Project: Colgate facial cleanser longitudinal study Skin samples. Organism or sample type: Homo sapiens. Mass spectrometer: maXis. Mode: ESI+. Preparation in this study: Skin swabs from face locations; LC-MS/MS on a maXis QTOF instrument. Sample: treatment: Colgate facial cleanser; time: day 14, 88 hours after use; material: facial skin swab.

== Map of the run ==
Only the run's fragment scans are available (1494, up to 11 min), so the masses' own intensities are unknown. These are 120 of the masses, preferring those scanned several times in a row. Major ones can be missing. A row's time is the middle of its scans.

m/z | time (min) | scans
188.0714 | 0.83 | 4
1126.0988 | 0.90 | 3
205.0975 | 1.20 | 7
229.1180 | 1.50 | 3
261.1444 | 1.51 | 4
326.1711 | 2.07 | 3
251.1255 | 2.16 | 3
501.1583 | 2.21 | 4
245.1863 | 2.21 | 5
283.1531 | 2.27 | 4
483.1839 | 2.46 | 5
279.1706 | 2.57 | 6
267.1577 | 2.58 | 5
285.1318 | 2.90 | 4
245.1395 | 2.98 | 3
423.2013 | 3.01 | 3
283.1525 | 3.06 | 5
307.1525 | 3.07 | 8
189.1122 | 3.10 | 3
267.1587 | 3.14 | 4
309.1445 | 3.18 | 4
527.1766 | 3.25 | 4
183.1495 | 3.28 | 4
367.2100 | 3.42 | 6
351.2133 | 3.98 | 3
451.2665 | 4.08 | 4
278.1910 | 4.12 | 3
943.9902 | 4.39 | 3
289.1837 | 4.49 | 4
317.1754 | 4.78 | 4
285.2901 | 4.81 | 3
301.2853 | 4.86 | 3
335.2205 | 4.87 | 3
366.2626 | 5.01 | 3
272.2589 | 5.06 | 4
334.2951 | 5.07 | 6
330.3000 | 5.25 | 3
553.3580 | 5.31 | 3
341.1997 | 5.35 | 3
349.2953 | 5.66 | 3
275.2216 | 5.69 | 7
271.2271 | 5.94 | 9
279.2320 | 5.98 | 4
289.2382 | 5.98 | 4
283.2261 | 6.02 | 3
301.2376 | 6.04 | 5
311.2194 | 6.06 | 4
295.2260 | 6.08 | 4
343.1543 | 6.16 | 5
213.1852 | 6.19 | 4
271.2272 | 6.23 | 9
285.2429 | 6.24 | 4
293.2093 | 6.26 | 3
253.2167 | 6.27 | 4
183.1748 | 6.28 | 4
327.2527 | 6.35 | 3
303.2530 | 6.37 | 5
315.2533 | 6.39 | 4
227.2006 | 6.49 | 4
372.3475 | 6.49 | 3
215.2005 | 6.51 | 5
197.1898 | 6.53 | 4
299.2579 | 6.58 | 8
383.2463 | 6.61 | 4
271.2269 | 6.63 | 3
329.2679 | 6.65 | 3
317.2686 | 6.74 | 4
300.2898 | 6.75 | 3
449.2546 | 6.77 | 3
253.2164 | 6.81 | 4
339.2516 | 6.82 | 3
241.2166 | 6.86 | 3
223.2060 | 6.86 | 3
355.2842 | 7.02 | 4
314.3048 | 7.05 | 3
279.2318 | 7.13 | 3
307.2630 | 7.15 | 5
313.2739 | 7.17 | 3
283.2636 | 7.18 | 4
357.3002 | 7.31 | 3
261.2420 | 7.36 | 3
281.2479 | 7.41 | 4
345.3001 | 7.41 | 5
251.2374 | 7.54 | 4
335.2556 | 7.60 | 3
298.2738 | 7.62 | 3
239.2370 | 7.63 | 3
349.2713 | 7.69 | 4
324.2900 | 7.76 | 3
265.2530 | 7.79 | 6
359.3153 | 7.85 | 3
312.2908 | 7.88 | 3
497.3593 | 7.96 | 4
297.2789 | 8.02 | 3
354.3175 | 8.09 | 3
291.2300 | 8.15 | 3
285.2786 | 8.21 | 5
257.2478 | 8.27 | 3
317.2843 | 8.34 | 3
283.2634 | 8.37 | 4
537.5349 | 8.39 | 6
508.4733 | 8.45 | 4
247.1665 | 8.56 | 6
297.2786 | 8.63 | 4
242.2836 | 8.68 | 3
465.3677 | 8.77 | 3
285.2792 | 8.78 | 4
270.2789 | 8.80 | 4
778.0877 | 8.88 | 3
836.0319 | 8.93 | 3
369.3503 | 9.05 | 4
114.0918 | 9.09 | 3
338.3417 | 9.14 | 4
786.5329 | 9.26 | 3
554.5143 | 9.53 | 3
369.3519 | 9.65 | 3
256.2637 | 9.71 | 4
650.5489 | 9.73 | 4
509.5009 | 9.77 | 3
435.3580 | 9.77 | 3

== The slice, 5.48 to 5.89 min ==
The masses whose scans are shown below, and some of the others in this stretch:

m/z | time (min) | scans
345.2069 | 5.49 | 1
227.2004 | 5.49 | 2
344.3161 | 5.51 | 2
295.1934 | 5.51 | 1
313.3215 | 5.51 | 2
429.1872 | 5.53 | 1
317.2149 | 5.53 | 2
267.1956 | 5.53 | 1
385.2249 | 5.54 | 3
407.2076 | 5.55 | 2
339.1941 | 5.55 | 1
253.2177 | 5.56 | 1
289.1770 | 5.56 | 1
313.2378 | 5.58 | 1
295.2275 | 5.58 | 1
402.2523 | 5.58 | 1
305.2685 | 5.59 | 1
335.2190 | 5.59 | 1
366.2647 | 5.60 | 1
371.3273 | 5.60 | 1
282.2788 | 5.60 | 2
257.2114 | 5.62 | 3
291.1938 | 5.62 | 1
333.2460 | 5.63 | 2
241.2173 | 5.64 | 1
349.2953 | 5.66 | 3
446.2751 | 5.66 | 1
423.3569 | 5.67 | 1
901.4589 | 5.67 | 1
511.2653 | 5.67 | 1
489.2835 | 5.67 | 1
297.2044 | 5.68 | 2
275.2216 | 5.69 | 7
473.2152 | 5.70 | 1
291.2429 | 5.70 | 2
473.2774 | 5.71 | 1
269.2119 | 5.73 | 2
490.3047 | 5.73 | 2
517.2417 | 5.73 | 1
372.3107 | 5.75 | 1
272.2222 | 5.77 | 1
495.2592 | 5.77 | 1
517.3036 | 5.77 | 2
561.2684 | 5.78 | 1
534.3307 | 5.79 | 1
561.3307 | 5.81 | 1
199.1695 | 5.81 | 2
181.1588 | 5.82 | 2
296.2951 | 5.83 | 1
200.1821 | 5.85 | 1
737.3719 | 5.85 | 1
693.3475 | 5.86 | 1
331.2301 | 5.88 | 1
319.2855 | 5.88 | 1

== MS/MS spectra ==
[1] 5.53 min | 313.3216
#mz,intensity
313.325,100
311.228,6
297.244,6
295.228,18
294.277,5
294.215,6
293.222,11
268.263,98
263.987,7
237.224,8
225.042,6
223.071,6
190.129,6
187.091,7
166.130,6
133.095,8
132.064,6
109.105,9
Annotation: Neutral losses: C2H7N to 268.263.

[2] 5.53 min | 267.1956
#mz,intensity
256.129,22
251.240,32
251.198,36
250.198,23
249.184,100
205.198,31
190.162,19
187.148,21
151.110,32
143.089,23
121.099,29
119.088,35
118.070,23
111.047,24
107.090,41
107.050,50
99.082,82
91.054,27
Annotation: Neutral losses: H2O to 249.184. By mass alone: 99.082 C6H11O+, 91.054 C7H7+. Possible markers: 91.054 (benzyl or tropylium).

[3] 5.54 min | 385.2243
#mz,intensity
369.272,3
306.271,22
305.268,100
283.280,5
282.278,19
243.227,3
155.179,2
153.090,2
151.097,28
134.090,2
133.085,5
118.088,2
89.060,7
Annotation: [M+H]+ of C17H36O7S; a weak lead is 2-[2-(2-undecoxyethoxy)ethoxy]ethyl hydrogen sulfate, CCCCCCCCCCCOCCOCCOCCOS(=O)(=O)O or something close to it.
Assigned peaks:
  m/z 89.060 C4H9O2+
  m/z 133.085 C6H13O3+
  m/z 151.097 C6H15O4+
  m/z 305.268 C17H37O4+ (loss of SO3)

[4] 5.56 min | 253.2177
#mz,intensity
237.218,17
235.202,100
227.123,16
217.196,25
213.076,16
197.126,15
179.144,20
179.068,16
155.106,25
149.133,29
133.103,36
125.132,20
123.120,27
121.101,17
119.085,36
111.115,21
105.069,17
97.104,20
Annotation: The ion is C16H29O2+. A better scan would help confirm this. Some main peaks are unassigned, so the spectrum may be mixed.

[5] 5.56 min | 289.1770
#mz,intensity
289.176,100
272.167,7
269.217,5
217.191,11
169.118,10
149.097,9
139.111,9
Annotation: Likely formula C16H26O3 ([M+Na]+, ion C16H26NaO3+). Another ion of the same compound would help confirm this.
Assigned peaks:
  m/z 139.111 C9H15O+
  m/z 149.097 C10H13O+
  m/z 169.118 C8H18NaO2+
  m/z 289.176 precursor

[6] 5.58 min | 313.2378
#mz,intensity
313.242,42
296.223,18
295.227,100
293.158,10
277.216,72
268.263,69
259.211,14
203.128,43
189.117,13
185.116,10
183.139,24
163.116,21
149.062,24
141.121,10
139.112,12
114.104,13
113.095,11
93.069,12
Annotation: Likely formula C18H32O4 ([M+H]+, ion C18H33O4+).
Assigned peaks:
  m/z 93.069 C7H9+
  m/z 113.095 C7H13O+
  m/z 139.112 C9H15O+
  m/z 185.116 C10H17O3+
  m/z 203.128 C10H19O4+
  m/z 277.216 C18H29O2+ (loss of 2 H2O)
  m/z 295.227 C18H31O3+ (loss of H2O)

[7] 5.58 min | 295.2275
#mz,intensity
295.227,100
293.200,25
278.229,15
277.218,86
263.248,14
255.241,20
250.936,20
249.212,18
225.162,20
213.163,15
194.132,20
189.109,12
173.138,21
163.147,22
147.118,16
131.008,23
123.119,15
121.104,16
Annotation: Tentative composition C18H31O3+.

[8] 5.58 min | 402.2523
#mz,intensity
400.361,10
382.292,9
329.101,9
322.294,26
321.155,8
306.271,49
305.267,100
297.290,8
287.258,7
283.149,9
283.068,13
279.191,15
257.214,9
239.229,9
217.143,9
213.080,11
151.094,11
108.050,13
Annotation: Appears at about the same time as scan 3, and together they fit one molecule, C17H36O7S, as [M+H]+ there and [M+NH4]+ here. So this ion is probably C17H40NO7S+.

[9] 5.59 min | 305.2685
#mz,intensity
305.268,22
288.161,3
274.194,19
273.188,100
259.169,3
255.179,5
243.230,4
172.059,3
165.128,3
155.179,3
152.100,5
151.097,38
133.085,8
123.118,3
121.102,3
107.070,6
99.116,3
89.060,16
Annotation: Likely formula C17H36O4 ([M+H]+, ion C17H37O4+).

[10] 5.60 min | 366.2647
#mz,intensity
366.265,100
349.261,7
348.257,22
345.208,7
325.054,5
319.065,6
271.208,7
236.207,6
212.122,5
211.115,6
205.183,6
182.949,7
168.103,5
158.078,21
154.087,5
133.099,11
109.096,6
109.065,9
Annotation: Tentative composition C21H36NO4+. A better scan would help confirm this.

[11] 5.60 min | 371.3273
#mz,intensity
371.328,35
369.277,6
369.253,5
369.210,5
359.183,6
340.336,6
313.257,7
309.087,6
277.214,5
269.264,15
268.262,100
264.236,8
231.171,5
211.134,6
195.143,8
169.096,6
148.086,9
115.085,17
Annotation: Tentative composition C21H43N2O3+. A better scan would help confirm this.
Assigned peaks:
  m/z 169.096 C8H13N2O2+
  m/z 231.171 C11H23N2O3+
  m/z 268.262 C17H34NO+
  m/z 371.328 precursor

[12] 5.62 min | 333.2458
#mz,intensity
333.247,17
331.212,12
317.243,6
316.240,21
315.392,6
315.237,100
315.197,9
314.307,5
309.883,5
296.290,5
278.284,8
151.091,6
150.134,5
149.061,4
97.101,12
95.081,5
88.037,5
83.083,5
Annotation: Neutral losses: H2O to 315.237. By mass alone: 97.101 C7H13+. Ranked ion formulas (unconfirmed): C18H37O3S+ 0.36.

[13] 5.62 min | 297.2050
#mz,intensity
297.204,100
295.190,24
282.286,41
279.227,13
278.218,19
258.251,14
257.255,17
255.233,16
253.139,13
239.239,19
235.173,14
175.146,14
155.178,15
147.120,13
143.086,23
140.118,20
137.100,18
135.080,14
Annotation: The ion is C15H30NaO4+. Another ion of the same compound would help confirm this.

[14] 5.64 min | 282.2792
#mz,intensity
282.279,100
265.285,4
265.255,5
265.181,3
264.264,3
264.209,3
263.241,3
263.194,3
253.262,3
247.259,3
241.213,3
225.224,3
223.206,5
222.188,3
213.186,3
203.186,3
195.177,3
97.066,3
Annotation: Tentative composition C18H36NO+.

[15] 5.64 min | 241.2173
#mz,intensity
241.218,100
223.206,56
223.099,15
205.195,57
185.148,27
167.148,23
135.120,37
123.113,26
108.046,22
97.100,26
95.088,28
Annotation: Tentative composition C15H29O2+.

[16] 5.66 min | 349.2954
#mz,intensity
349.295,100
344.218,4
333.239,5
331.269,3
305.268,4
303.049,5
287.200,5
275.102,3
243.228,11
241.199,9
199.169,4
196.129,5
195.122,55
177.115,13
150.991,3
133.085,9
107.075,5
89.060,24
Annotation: Likely formula C19H40O5 ([M+H]+, ion C19H41O5+). Likely class: Organooxygen compounds. A better scan would help confirm this.
Assigned peaks:
  m/z 195.122 C8H19O5+
  m/z 305.268 C17H37O4+ (loss of C2H4O)
  m/z 349.295 precursor
Possible structures for C19H40O5 [M+H]+ (probability):
  2-[2-[2-(2-undecoxyethoxy)ethoxy]ethoxy]ethanol, CCCCCCCCCCCOCCOCCOCCOCCO, p=31%
  2-[2-[2-[2-(3-methyldecoxy)ethoxy]ethoxy]ethoxy]ethanol, CCCCCCCC(C)CCOCCOCCOCCOCCO, p=6%
  2-[2-[2-[2-(2-methyldecoxy)ethoxy]ethoxy]ethoxy]ethanol, CCCCCCCCC(C)COCCOCCOCCOCCO, p=4%
  2-[2-[2-(2-undecan-5-yloxyethoxy)ethoxy]ethoxy]ethanol, CCCCCCC(CCCC)OCCOCCOCCOCCO, p=3%
  something else, p=56%

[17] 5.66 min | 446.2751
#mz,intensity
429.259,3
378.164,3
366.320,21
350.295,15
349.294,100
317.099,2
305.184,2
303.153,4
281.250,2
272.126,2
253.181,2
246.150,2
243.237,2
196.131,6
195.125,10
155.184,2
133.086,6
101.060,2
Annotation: [M+NH4]+ of C19H40O8S; a weak lead is CCCCCCCCCCCOCCOCCOCCOCCOS(=O)(=O)O or something close to it. Likely class: Organic sulfuric acids and derivatives.
Assigned peaks:
  m/z 133.086 C6H13O3+
  m/z 349.294 C19H41O5+ (loss of H3NO3S)

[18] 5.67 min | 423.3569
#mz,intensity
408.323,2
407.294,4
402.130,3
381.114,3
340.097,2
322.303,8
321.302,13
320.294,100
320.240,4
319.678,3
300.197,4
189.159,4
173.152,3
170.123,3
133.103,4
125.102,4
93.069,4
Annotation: Tentative composition C25H47N2O3+. A better scan would help confirm this.
Assigned peaks:
  m/z 320.294 C21H38NO+
Possible structures (probability):
  CCCCCCC(O)CC=CCCCCCCCC(=O)NCCC[N+](C)(C)CC(=O)[O-] as [M+H-H2O]+, p=27%
  CCCCCC=CCC=CCCCCCCCC(=O)NCCC[N+](C)(C)CC(=O)[O-] as [M+H]+, p=6%
  something else, p=67%

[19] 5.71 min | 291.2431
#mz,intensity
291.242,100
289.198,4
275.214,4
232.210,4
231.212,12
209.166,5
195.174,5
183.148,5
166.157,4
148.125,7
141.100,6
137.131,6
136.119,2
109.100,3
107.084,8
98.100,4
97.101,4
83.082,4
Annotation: Likely formula C18H30N2O ([M+H]+, ion C18H31N2O+). A better scan would help confirm this.
Assigned peaks:
  m/z 97.101 C7H13+
  m/z 107.084 C8H11+
  m/z 109.100 C8H13+
  m/z 137.131 C10H17+
  m/z 183.148 C10H19N2O+
  m/z 195.174 C13H23O+ (loss of C5H8N2)
  m/z 209.166 C12H21N2O+ (loss of C6H10)
  m/z 231.212 C17H27+ (loss of CH4N2O)
  m/z 291.242 precursor

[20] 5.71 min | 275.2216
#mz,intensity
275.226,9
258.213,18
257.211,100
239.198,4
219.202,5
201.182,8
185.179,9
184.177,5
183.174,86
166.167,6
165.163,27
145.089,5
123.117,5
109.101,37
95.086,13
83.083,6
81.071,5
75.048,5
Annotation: Likely the lipid MG 12:0 (C15H30O4, [M+H]+).
Assigned peaks:
  m/z 81.071 C6H9+
  m/z 95.086 C7H11+
  m/z 109.101 C8H13+
  m/z 123.117 C9H15+
  m/z 165.163 C12H21+
  m/z 183.174 C12H23O+ (loss of C3H8O3)
  m/z 257.211 C15H29O3+ (loss of H2O)

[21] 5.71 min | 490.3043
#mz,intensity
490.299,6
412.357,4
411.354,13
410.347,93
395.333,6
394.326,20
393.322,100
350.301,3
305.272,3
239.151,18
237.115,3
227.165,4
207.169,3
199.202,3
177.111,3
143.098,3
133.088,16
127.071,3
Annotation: Likely formula C21H44O9S ([M+NH4]+, ion C21H48NO9S+). Likely class: Organic sulfuric acids and derivatives.
Assigned peaks:
  m/z 393.322 C21H45O6+ (loss of H3NO3S)
  m/z 490.299 precursor
Possible structures for C21H44O9S [M+NH4]+ (probability):
  CCCCCCCCCCCOCCOCCOCCOCCOCCOS(=O)(=O)O (in silico), p=17%
  something else, p=83%

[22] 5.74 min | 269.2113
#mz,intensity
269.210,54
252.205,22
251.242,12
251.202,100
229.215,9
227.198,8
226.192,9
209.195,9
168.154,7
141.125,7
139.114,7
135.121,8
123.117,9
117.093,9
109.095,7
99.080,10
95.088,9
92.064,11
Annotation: Likely formula C16H28O3 ([M+H]+, ion C16H29O3+).
Assigned peaks:
  m/z 99.080 C6H11O+
  m/z 123.117 C9H15+
  m/z 251.202 C16H27O2+ (loss of H2O)
  m/z 269.210 precursor
Possible structures for C16H28O3 [M+H]+ (probability):
  NP45, CC1(C)CCCC2(C)C1CCC(C)(O)C2CC(=O)O, p=14%
  CC(C)CC1CC=CCC(C)C(O)CCCC(=O)O1, p=5%
  Pseudopyronine A, CCCCCCC1=C(O)CC(CCCCC)OC1=O, p=4%
  something else, p=77%

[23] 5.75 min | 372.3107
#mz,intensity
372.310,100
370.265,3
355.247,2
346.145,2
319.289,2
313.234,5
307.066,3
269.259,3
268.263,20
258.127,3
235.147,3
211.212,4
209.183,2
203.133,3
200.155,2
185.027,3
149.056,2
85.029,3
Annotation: Tentative composition C21H42NO4+.

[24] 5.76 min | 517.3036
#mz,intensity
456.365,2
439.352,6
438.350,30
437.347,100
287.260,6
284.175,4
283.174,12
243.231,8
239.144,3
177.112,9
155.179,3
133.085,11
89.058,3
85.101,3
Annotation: Likely formula C23H48O10S ([M+H]+, ion C23H49O10S+). Likely class: Organic sulfuric acids and derivatives.
Assigned peaks:
  m/z 133.085 C6H13O3+
  m/z 177.112 C8H17O4+
  m/z 243.231 C15H31O2+
  m/z 287.260 C17H35O3+
  m/z 437.347 C23H49O7+ (loss of SO3)
Possible structures for C23H48O10S [M+H]+ (probability):
  CCCCCCCCCCCOCCOCCOCCOCCOCCOCCOS(=O)(=O)O (in silico), p=18%
  something else, p=82%

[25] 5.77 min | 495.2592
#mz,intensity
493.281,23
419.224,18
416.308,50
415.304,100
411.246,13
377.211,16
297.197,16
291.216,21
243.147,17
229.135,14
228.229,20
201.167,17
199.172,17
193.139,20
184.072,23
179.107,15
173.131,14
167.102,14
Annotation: Appears at about the same time as scan 21, and together they fit one molecule, C21H44O9S, as [M+NH4]+ there and [M+Na]+ here. That would make the ion C21H44NaO9S+.

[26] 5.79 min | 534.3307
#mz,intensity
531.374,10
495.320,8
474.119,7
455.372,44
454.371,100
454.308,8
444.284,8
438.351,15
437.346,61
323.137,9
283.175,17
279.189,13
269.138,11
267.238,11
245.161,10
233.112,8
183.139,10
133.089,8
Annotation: Appears at about the same time as scan 24, and together they fit one molecule, C23H48O10S, as [M+H]+ there and [M+NH4]+ here. That would make the ion C23H52NO10S+.

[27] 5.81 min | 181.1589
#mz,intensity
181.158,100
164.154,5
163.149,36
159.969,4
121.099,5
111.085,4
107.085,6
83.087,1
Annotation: The ion is C12H21O+. A better scan would help confirm this.
Assigned peaks:
  m/z 107.085 C8H11+ (loss of C4H10O)
  m/z 163.149 C12H19+ (loss of H2O)
  m/z 181.158 precursor

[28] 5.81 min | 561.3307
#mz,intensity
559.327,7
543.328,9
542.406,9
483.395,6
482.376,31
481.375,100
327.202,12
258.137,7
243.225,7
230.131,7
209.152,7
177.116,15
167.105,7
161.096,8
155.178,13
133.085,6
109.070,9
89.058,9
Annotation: [M+H]+ of C25H52O11S; a weak lead is CCCCCCCCCCCOCCOCCOCCOCCOCCOCCOCCOS(=O)(=O)O or something close to it. Likely class: Organic sulfuric acids and derivatives. A better scan would help confirm this.
Assigned peaks:
  m/z 89.058 C4H9O2+
  m/z 133.085 C6H13O3+
  m/z 155.178 C11H23+
  m/z 161.096 C11H13O+
  m/z 167.105 C10H15O2+
  m/z 209.152 C13H21O2+
  m/z 327.202 C14H31O8+
  m/z 481.375 C25H53O8+ (loss of SO3)

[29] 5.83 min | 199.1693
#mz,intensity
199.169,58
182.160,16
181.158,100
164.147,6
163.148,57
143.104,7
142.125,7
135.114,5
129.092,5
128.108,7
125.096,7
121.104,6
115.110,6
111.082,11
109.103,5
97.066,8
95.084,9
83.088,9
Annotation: The ion is C12H23O2+. Likely class: Lactones. A better scan would help confirm this.
Assigned peaks:
  m/z 95.084 C7H11+
  m/z 97.066 C6H9O+
  m/z 115.110 C7H15O+ (loss of C5H8O)
  m/z 125.096 C8H13O+ (loss of C4H10O)
  m/z 163.148 C12H19+ (loss of 2 H2O)
  m/z 181.158 C12H21O+ (loss of H2O)

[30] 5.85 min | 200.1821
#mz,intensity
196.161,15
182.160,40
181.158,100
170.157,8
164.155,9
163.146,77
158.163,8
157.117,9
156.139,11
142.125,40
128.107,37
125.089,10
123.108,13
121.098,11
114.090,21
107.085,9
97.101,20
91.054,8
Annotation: No confident match or formula.

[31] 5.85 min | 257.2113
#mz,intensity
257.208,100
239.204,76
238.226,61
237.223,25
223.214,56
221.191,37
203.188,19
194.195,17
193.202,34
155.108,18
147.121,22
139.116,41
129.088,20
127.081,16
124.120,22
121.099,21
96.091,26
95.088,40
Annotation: Neutral losses: 2 H2O to 221.191. By mass alone: 155.108 C9H15O2+.

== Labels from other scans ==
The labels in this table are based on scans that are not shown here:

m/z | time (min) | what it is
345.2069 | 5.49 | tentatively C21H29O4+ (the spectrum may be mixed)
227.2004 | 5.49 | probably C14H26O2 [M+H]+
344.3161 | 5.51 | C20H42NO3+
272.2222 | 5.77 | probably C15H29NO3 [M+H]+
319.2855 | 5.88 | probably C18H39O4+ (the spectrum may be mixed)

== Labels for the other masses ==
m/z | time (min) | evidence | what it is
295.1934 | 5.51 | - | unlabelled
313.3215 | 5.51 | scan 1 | unlabelled
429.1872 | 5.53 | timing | probably [M+2Na-H]+ of the molecule that gives 385.2249 (C17H36O7S), usually a lab contaminant
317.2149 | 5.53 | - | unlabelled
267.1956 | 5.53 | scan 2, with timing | probably [M+H]+ of the molecule that gives 289.1770 (C16H26O3)
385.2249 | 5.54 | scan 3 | tentatively 2-[2-(2-undecoxyethoxy)ethoxy]ethyl hydrogen sulfate or an isomer, C17H36O7S [M+H]+, usually a lab contaminant
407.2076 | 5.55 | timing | probably [M+Na]+ of the molecule that gives 385.2249 (C17H36O7S), usually a lab contaminant
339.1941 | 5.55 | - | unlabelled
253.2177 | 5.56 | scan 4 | probably C16H29O2+ (the spectrum may be mixed)
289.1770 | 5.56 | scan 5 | probably C16H26O3 [M+Na]+
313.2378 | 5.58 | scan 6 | probably C18H32O4 [M+H]+
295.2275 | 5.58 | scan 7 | tentatively C18H31O3+
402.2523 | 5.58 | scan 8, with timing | probably [M+NH4]+ of the molecule that gives 385.2249 (C17H36O7S), usually a lab contaminant
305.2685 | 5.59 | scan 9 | probably C17H36O4 [M+H]+
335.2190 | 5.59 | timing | probably [M+Na]+ of the molecule that gives 313.2378 (C18H32O4)
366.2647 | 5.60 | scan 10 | tentatively C21H36NO4+
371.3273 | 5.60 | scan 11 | tentatively C21H43N2O3+
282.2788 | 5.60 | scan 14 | tentatively C18H36NO+
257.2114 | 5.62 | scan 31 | unlabelled
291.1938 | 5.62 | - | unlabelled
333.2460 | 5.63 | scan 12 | unlabelled
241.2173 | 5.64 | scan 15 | tentatively C15H29O2+
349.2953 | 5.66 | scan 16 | probably C19H40O5 [M+H]+
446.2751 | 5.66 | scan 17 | tentatively CCCCCCCCCCCOCCOCCOCCOCCOS(=O)(=O)O or an isomer, C19H40O8S [M+NH4]+, usually a lab contaminant
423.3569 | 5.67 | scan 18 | tentatively C25H47N2O3+
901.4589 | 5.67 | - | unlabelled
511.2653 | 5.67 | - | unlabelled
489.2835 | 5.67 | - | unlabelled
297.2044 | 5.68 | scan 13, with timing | probably [M+Na]+ of the molecule that gives 275.2216 (likely MG 12:0)
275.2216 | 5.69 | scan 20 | likely MG 12:0, C15H30O4 [M+H]+
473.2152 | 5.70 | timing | probably [M+2Na-H]+ of the molecule that gives 446.2751 (tentatively CCCCCCCCCCCOCCOCCOCCOCCOS(=O)(=O)O or an isomer), usually a lab contaminant
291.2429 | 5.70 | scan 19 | probably C18H30N2O [M+H]+
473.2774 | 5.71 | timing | probably [M+H]+ of the molecule that gives 490.3047 (C21H44O9S)
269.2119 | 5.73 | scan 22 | probably C16H28O3 [M+H]+
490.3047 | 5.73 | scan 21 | probably C21H44O9S [M+NH4]+
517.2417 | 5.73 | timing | probably [M+2Na-H]+ of the molecule that gives 490.3047 (C21H44O9S)
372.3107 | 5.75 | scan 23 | tentatively C21H42NO4+
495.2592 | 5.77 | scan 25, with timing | probably [M+Na]+ of the molecule that gives 490.3047 (C21H44O9S)
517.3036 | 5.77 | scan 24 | probably C23H48O10S [M+H]+
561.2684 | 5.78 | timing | probably [M+2Na-H]+ of the molecule that gives 517.3036 (C23H48O10S)
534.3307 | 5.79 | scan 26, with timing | probably [M+NH4]+ of the molecule that gives 517.3036 (C23H48O10S)
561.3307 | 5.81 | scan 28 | tentatively CCCCCCCCCCCOCCOCCOCCOCCOCCOCCOCCOS(=O)(=O)O or an isomer, C25H52O11S [M+H]+, usually a lab contaminant
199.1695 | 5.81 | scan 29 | probably C12H23O2+
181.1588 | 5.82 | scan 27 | probably C12H21O+
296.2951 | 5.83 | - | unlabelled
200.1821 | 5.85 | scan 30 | unlabelled
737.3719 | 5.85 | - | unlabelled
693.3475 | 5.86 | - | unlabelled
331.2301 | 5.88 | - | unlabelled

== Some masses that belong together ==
- At 5.54 min, 4 masses probably come from one molecule, tentatively 2-[2-(2-undecoxyethoxy)ethoxy]ethyl hydrogen sulfate or an isomer (C17H36O7S), usually a lab contaminant: 385.2249 [M+H]+, 407.2076 [M+Na]+, 402.2523 [M+NH4]+ and 429.1872 [M+2Na-H]+.
- At 5.56 min, 2 masses probably come from one molecule, C16H26O3: 289.1770 [M+Na]+ and 267.1956 [M+H]+.
- At 5.58 min, 2 masses probably come from one molecule, C18H32O4: 313.2378 [M+H]+ and 335.2190 [M+Na]+.
- At 5.66 min, 2 masses probably come from one molecule, tentatively CCCCCCCCCCCOCCOCCOCCOCCOS(=O)(=O)O or an isomer (C19H40O8S), usually a lab contaminant: 446.2751 [M+NH4]+ and 473.2152 [M+2Na-H]+.
- At 5.69 min, 2 masses probably come from one molecule, likely MG 12:0 (C15H30O4): 275.2216 [M+H]+ and 297.2044 [M+Na]+.
- At 5.73 min, 4 masses probably come from one molecule, C21H44O9S: 490.3047 [M+NH4]+, 473.2774 [M+H]+, 495.2592 [M+Na]+ and 517.2417 [M+2Na-H]+.
- At 5.77 min, 3 masses probably come from one molecule, C23H48O10S: 517.3036 [M+H]+, 534.3307 [M+NH4]+ and 561.2684 [M+2Na-H]+.